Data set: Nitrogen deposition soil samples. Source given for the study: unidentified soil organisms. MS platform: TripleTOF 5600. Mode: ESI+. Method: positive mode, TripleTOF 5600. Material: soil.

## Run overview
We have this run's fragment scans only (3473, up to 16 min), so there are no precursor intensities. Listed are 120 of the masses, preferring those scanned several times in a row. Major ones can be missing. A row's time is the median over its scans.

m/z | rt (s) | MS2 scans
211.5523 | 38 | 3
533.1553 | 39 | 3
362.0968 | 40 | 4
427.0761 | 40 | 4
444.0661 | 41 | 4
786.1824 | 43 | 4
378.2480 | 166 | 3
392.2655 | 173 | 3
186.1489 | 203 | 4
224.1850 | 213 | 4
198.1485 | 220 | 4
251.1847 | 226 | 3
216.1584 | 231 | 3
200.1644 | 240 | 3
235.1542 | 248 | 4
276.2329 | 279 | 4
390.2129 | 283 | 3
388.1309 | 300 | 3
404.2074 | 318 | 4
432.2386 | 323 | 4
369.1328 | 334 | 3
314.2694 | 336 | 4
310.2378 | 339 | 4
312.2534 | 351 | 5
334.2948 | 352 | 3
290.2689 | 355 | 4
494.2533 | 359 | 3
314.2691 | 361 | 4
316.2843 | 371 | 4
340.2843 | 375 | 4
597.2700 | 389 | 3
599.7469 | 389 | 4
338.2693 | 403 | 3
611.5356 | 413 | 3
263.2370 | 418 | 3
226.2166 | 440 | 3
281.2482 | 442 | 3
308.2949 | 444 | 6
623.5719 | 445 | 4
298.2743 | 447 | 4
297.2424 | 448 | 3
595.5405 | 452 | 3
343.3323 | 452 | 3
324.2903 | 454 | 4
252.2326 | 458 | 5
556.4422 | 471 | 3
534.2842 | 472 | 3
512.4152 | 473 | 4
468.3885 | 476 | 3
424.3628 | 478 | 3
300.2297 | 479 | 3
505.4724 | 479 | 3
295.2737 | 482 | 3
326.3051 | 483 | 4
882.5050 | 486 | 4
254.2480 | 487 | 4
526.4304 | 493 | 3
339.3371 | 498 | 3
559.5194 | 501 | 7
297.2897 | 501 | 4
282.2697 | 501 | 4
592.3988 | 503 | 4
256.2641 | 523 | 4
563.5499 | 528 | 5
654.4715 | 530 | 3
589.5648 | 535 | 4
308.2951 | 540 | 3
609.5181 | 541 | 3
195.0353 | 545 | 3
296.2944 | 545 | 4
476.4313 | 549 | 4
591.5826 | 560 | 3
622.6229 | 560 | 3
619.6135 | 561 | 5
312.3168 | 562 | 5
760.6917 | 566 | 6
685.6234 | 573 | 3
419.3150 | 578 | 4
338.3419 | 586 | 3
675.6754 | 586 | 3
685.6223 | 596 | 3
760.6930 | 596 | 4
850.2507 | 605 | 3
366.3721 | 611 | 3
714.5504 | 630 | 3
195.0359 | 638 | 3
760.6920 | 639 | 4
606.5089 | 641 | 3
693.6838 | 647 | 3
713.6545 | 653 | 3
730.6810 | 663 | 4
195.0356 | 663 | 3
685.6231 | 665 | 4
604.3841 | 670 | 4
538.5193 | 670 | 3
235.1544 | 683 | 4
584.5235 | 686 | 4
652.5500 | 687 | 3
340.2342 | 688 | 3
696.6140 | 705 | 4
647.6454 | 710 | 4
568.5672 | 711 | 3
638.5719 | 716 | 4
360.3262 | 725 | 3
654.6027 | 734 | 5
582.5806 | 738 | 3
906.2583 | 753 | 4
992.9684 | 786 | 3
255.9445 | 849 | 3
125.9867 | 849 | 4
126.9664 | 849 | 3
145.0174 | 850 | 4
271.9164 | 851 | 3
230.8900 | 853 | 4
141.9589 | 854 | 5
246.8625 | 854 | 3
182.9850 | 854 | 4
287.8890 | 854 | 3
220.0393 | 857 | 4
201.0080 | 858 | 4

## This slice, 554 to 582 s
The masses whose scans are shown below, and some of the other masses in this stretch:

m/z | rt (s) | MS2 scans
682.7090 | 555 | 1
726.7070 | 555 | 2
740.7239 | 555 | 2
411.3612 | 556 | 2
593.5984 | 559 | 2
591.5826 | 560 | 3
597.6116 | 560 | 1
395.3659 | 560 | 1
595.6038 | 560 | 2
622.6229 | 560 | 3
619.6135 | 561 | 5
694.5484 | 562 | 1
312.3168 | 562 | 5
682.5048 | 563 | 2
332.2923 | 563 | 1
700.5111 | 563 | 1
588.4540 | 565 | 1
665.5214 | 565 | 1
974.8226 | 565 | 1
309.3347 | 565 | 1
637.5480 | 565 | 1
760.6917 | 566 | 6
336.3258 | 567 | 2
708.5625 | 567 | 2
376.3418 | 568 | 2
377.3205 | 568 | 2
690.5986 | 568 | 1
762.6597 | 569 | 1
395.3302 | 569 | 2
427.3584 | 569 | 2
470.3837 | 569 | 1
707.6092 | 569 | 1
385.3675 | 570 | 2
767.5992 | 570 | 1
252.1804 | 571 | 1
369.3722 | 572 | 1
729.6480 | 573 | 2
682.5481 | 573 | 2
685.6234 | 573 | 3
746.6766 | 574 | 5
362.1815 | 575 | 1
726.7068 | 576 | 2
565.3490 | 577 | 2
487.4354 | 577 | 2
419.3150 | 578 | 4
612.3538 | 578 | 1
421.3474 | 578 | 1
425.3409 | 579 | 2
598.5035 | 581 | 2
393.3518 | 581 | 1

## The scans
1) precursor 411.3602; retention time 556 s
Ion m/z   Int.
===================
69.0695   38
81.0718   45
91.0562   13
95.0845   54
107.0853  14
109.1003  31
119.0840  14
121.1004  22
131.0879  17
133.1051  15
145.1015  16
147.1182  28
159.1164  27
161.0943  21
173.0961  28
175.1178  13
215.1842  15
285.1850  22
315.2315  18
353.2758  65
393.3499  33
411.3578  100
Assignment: Ion formula C29H47O+; adduct and structure open. This scan alone may not settle the call.

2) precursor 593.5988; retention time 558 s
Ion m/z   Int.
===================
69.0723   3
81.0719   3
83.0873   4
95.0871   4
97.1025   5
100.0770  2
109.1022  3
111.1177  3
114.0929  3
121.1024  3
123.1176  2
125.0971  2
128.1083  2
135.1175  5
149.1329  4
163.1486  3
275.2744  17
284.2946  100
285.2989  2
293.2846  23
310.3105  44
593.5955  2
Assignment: Best ion formula, uncertain: C38H77N2O2+.
Peaks:
  135.1175: C10H15+
  275.2744: C20H35+
  284.2946: C18H38NO+
  293.2846: C20H37O+
  310.3105: C20H40NO+
  593.5955: precursor

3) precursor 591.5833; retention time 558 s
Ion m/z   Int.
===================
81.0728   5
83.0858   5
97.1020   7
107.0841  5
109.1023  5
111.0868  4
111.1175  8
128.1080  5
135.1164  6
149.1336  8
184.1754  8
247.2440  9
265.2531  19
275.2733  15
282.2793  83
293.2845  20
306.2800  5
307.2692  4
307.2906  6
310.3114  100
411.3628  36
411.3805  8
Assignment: Best ion formula, uncertain: C38H75N2O2+.
Peaks:
  83.0858: C6H11+
  97.1020: C7H13+
  109.1023: C8H13+
  111.1175: C8H15+
  128.1080: C7H14NO+
  135.1164: C10H15+
  149.1336: C11H17+
  265.2531: C18H33O+
  275.2733: C20H35+
  282.2793: C18H36NO+
  293.2845: C20H37O+
  306.2800: C20H36NO+
  310.3114: C20H40NO+

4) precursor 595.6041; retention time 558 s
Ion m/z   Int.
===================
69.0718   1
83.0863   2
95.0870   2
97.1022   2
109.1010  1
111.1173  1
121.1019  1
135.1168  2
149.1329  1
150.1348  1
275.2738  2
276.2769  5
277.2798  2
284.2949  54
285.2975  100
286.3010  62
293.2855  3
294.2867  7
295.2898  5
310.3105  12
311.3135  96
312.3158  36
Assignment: Best ion formula, uncertain: C38H77N2O2+. What was isolated is the M+2 isotope of that ion.

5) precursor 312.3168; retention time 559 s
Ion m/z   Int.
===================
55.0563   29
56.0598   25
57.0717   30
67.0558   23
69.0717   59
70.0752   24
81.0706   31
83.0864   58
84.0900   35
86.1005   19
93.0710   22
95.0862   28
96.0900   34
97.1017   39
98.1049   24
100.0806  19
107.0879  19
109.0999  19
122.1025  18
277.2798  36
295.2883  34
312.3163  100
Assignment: Precursor loses H2O + NH3 to 277.2798. Low-mass fragments fit 97.1017 C7H13+, 95.0862 C7H11+, 93.0710 C7H9+, 83.0864 C6H11+, 81.0706 C6H9+.

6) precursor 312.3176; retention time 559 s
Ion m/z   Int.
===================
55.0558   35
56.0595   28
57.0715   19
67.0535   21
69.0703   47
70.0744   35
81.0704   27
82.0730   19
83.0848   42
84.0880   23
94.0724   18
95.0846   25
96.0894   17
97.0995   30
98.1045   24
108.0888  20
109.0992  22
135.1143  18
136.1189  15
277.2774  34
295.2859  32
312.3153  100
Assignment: Low-mass fragments fit 83.0848 C6H11+, 81.0704 C6H9+, 69.0703 C5H9+.

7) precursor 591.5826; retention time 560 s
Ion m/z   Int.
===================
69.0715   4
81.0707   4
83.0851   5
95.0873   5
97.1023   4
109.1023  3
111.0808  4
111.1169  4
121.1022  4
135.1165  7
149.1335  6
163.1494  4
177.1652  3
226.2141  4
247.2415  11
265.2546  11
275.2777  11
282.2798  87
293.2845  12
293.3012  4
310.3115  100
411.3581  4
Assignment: Best ion formula, uncertain: C38H75N2O2+.
Peaks:
  81.0707: C6H9+
  83.0851: C6H11+
  97.1023: C7H13+
  111.0808: C7H11O+
  111.1169: C8H15+
  135.1165: C10H15+
  149.1335: C11H17+
  247.2415: C18H31+
  265.2546: C18H33O+
  282.2798: C18H36NO+
  293.2845: C20H37O+
  310.3115: C20H40NO+

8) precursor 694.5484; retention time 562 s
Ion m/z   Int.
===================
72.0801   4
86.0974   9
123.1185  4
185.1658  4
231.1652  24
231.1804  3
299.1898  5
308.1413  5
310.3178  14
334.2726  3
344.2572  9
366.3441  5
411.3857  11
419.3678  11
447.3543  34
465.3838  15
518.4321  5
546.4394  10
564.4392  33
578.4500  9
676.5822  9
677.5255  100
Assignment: C41H73N3NaO4+ fits the precursor's mass; [M+Na]+ of C41H73N3O4. Structure not assigned.
Peaks:
  72.0801: C4H10N+
  86.0974: C5H12N+
  185.1658: C10H21N2O+
  366.3441: C20H45N3NaO+
  447.3543: C25H48N2NaO3+
  546.4394: C34H57N3NaO+
  564.4392: C35H59NNaO3+
  677.5255: C41H70N2NaO4+

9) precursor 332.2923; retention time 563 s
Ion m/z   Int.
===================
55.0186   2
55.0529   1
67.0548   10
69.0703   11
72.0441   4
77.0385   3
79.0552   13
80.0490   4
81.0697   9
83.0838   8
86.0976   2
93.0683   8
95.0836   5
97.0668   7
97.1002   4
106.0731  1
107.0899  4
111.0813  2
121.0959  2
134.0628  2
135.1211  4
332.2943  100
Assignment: Ion formula C20H39NNaO+; adduct and structure open. Another ion of the same compound would help confirm this.
Peaks:
  55.0186: C3H3O+
  67.0548: C5H7+
  69.0703: C5H9+
  72.0441: C3H6NO+
  77.0385: C6H5+
  79.0552: C6H7+
  80.0490: C5H6N+
  81.0697: C6H9+
  97.1002: C7H13+
  111.0813: C7H11O+
  332.2943: precursor

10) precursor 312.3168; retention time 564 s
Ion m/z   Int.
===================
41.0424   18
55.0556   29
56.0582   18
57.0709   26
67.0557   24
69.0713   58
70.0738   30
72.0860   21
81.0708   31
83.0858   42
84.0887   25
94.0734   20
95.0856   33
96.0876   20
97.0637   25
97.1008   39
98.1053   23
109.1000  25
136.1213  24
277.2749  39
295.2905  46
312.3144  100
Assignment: Precursor loses NH3 to 295.2905. Low-mass fragments fit 97.1008 C7H13+, 95.0856 C7H11+, 83.0858 C6H11+, 81.0708 C6H9+, 57.0709 C4H9+.

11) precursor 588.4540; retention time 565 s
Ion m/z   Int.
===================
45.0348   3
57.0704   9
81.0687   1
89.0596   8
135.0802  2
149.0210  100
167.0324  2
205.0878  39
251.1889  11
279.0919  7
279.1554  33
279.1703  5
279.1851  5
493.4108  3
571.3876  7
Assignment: Low-mass fragments fit 89.0596 C4H9O2+, 57.0704 C4H9+.

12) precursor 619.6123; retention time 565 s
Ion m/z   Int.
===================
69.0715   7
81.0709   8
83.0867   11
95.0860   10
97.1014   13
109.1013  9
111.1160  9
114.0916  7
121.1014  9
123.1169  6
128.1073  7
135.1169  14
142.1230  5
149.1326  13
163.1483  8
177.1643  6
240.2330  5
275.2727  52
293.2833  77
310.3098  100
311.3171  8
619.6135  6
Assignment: Ion formula C40H79N2O2+; adduct and structure open.
Peaks:
  81.0709: C6H9+
  95.0860: C7H11+
  97.1014: C7H13+
  109.1013: C8H13+
  111.1160: C8H15+
  114.0916: C6H12NO+
  121.1014: C9H13+
  123.1169: C9H15+
  128.1073: C7H14NO+
  135.1169: C10H15+
  142.1230: C8H16NO+
  149.1326: C11H17+
  163.1483: C12H19+
  177.1643: C13H21+
  240.2330: C15H30NO+
  275.2727: C20H35+
  293.2833: C20H37O+
  310.3098: C20H40NO+
  619.6135: precursor

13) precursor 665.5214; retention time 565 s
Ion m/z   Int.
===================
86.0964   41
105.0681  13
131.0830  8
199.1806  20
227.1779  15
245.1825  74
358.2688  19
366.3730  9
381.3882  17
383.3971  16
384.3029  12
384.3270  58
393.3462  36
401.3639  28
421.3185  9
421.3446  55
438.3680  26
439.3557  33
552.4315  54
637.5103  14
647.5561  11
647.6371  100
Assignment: C37H69N4O6+; most likely C37H68N4O6 as [M+H]+. No structure assigned.
Peaks:
  86.0964: C5H12N+
  199.1806: C11H23N2O+
  358.2688: C18H36N3O4+
  366.3730: C24H48NO+
  383.3971: C24H51N2O+
  384.3029: C26H40O2+•
  384.3270: C26H42NO+
  421.3185: C23H41N4O3+
  421.3446: C25H45N2O3+
  438.3680: C25H48N3O3+
  439.3557: C25H47N2O4+
  552.4315: C35H56N2O3+•

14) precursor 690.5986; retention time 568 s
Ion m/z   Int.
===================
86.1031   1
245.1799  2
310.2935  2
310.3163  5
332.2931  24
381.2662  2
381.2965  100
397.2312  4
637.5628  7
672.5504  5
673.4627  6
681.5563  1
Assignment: Ion formula C41H81NNaO5+; adduct and structure open. Another ion of the same compound would help confirm this.
Peaks:
  381.2965: C21H42NaO4+

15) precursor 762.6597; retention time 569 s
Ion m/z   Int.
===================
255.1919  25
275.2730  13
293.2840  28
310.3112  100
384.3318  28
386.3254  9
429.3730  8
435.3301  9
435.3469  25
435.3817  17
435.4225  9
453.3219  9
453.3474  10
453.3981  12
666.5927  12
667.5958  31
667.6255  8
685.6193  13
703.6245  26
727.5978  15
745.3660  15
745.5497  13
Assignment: Best ion formula, uncertain: C47H88NO6+.
Peaks:
  275.2730: C20H35+
  293.2840: C20H37O+
  310.3112: C20H40NO+
  386.3254: C22H44NO4+
  429.3730: C29H49O2+
  435.3469: C27H47O4+
  435.3817: C28H51O3+
  435.4225: C29H55O2+
  453.3219: C26H45O6+
  453.3474: C26H47NO5+•
  666.5927: C45H78O3+•
  667.6255: C42H83O5+
  703.6245: C45H83O5+

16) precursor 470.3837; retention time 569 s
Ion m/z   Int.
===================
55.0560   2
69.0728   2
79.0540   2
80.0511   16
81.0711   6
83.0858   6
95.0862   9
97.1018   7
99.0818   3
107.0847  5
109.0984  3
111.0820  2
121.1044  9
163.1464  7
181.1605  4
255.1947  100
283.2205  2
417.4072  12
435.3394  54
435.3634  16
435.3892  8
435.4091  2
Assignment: Low-mass fragments fit 97.1018 C7H13+, 95.0862 C7H11+, 83.0858 C6H11+.

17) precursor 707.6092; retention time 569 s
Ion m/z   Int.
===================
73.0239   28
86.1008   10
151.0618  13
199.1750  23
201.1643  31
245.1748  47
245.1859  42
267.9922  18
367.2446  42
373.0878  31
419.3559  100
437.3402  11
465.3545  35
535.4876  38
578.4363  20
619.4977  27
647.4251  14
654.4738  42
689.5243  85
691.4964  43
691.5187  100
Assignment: Best ion formula, uncertain: C44H80N2NaO3+. Another ion of the same compound would help confirm this.

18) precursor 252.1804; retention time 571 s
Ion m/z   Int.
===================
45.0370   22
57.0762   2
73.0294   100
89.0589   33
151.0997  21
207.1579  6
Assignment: Ion formula C11H26NO5+; adduct and structure open. Likely class: Carboxylic acids and derivatives.
Peaks:
  73.0294: C3H5O2+
  89.0589: C4H9O2+
  151.0997: C9H13NO+•
  207.1579: C10H23O4+

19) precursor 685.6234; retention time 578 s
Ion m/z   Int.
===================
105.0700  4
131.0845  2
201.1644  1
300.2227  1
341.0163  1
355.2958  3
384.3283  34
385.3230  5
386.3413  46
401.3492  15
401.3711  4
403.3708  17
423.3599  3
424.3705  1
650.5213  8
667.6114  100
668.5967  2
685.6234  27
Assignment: C44H81N2O3+; most likely C44H80N2O3 as [M+H]+. No structure assigned. Likely class: Fatty Acyls.
Peaks:
  105.0700: C8H9+
  384.3283: C26H42NO+
  385.3230: C25H41N2O+
  386.3413: C26H44NO+
  403.3708: C26H47N2O+
  667.6114: C44H79N2O2+
  685.6234: precursor
Ranked candidates for C44H80N2O3 [M+H]+:
  CCCCCCCCCCCCCCCCCC(=O)NCc1cccc(CNC(=O)CCCCCCCCCCC(O)CCCCCC)c1 0.21
  CCCCCCCCCCCCCCCCCC(=O)NCc1cccc(CNC(=O)CCCCCCCCCCCCCCCCCO)c1 (in silico) 0.14
  something else 0.65

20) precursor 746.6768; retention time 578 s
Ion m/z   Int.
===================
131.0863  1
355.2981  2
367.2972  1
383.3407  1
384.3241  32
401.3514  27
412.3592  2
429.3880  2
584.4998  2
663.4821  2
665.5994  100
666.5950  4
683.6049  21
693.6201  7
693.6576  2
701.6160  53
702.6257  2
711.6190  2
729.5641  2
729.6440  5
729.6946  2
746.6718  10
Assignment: Best ion formula, uncertain: C46H88N3O4+. Another ion of the same compound would help confirm this.
Peaks:
  401.3514: C26H45N2O+
  665.5994: C44H77N2O2+
  683.6049: C44H79N2O3+
  701.6160: C44H81N2O4+
  746.6718: precursor

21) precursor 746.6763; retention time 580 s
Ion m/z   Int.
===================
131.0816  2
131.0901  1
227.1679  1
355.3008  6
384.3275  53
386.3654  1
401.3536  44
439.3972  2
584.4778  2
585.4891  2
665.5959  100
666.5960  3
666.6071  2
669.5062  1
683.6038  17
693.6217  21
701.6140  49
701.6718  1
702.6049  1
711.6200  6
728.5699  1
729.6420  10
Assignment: Best ion formula, uncertain: C46H88N3O4+. Another ion of the same compound would help confirm this.
Peaks:
  355.3008: C25H39O+
  384.3275: C26H42NO+
  401.3536: C26H45N2O+
  665.5959: C44H77N2O2+

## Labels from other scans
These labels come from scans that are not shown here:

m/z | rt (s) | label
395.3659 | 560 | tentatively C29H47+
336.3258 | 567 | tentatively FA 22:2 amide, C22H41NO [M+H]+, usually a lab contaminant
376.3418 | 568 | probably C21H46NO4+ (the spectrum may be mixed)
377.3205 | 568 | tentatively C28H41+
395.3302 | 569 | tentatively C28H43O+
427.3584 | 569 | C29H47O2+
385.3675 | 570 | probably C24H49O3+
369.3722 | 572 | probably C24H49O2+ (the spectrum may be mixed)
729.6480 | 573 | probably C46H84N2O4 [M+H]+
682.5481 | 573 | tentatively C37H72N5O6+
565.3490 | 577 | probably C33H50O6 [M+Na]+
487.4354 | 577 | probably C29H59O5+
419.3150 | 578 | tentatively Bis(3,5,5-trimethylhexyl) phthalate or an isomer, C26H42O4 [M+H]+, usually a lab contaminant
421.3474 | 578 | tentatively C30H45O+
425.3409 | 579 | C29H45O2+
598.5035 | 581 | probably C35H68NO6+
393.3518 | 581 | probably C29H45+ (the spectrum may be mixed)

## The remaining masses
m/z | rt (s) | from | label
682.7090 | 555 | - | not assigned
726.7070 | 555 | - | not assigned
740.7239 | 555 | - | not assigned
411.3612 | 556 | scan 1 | probably C29H47O+
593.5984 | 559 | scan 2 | tentatively C38H77N2O2+
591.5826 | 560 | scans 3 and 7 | tentatively C38H75N2O2+
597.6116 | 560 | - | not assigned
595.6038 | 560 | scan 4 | perhaps an isotope peak of C38H77N2O2+
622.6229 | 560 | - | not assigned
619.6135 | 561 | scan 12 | C40H79N2O2+
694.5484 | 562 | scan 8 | probably C41H73N3O4 [M+Na]+
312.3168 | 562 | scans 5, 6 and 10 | not assigned
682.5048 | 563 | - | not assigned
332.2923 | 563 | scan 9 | probably C20H39NNaO+
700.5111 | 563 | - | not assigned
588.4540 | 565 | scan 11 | not assigned
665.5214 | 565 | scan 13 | probably C37H68N4O6 [M+H]+
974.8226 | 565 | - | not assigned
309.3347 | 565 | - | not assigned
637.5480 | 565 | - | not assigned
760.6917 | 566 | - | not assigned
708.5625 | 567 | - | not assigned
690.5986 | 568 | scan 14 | probably C41H81NNaO5+
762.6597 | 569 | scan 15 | tentatively C47H88NO6+
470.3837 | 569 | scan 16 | not assigned
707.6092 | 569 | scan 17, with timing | probably [M+Na]+ of the molecule that gives 685.6234 (C44H80N2O3)
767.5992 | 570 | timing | probably [M+K]+ of the molecule that gives 729.6480 (C46H84N2O4)
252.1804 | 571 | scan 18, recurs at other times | C11H26NO5+ (perhaps background, or a peak's tail)
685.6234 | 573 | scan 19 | probably C44H80N2O3 [M+H]+
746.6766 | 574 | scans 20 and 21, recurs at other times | tentatively C46H88N3O4+ (perhaps background, or a peak's tail)
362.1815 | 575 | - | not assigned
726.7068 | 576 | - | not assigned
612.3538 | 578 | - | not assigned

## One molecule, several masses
- At 573 s, 2 masses probably come from one molecule, C46H84N2O4: 729.6480 [M+H]+ and 767.5992 [M+K]+.
- At 573 s, 2 masses probably come from one molecule, C44H80N2O3: 685.6234 [M+H]+ and 707.6092 [M+Na]+.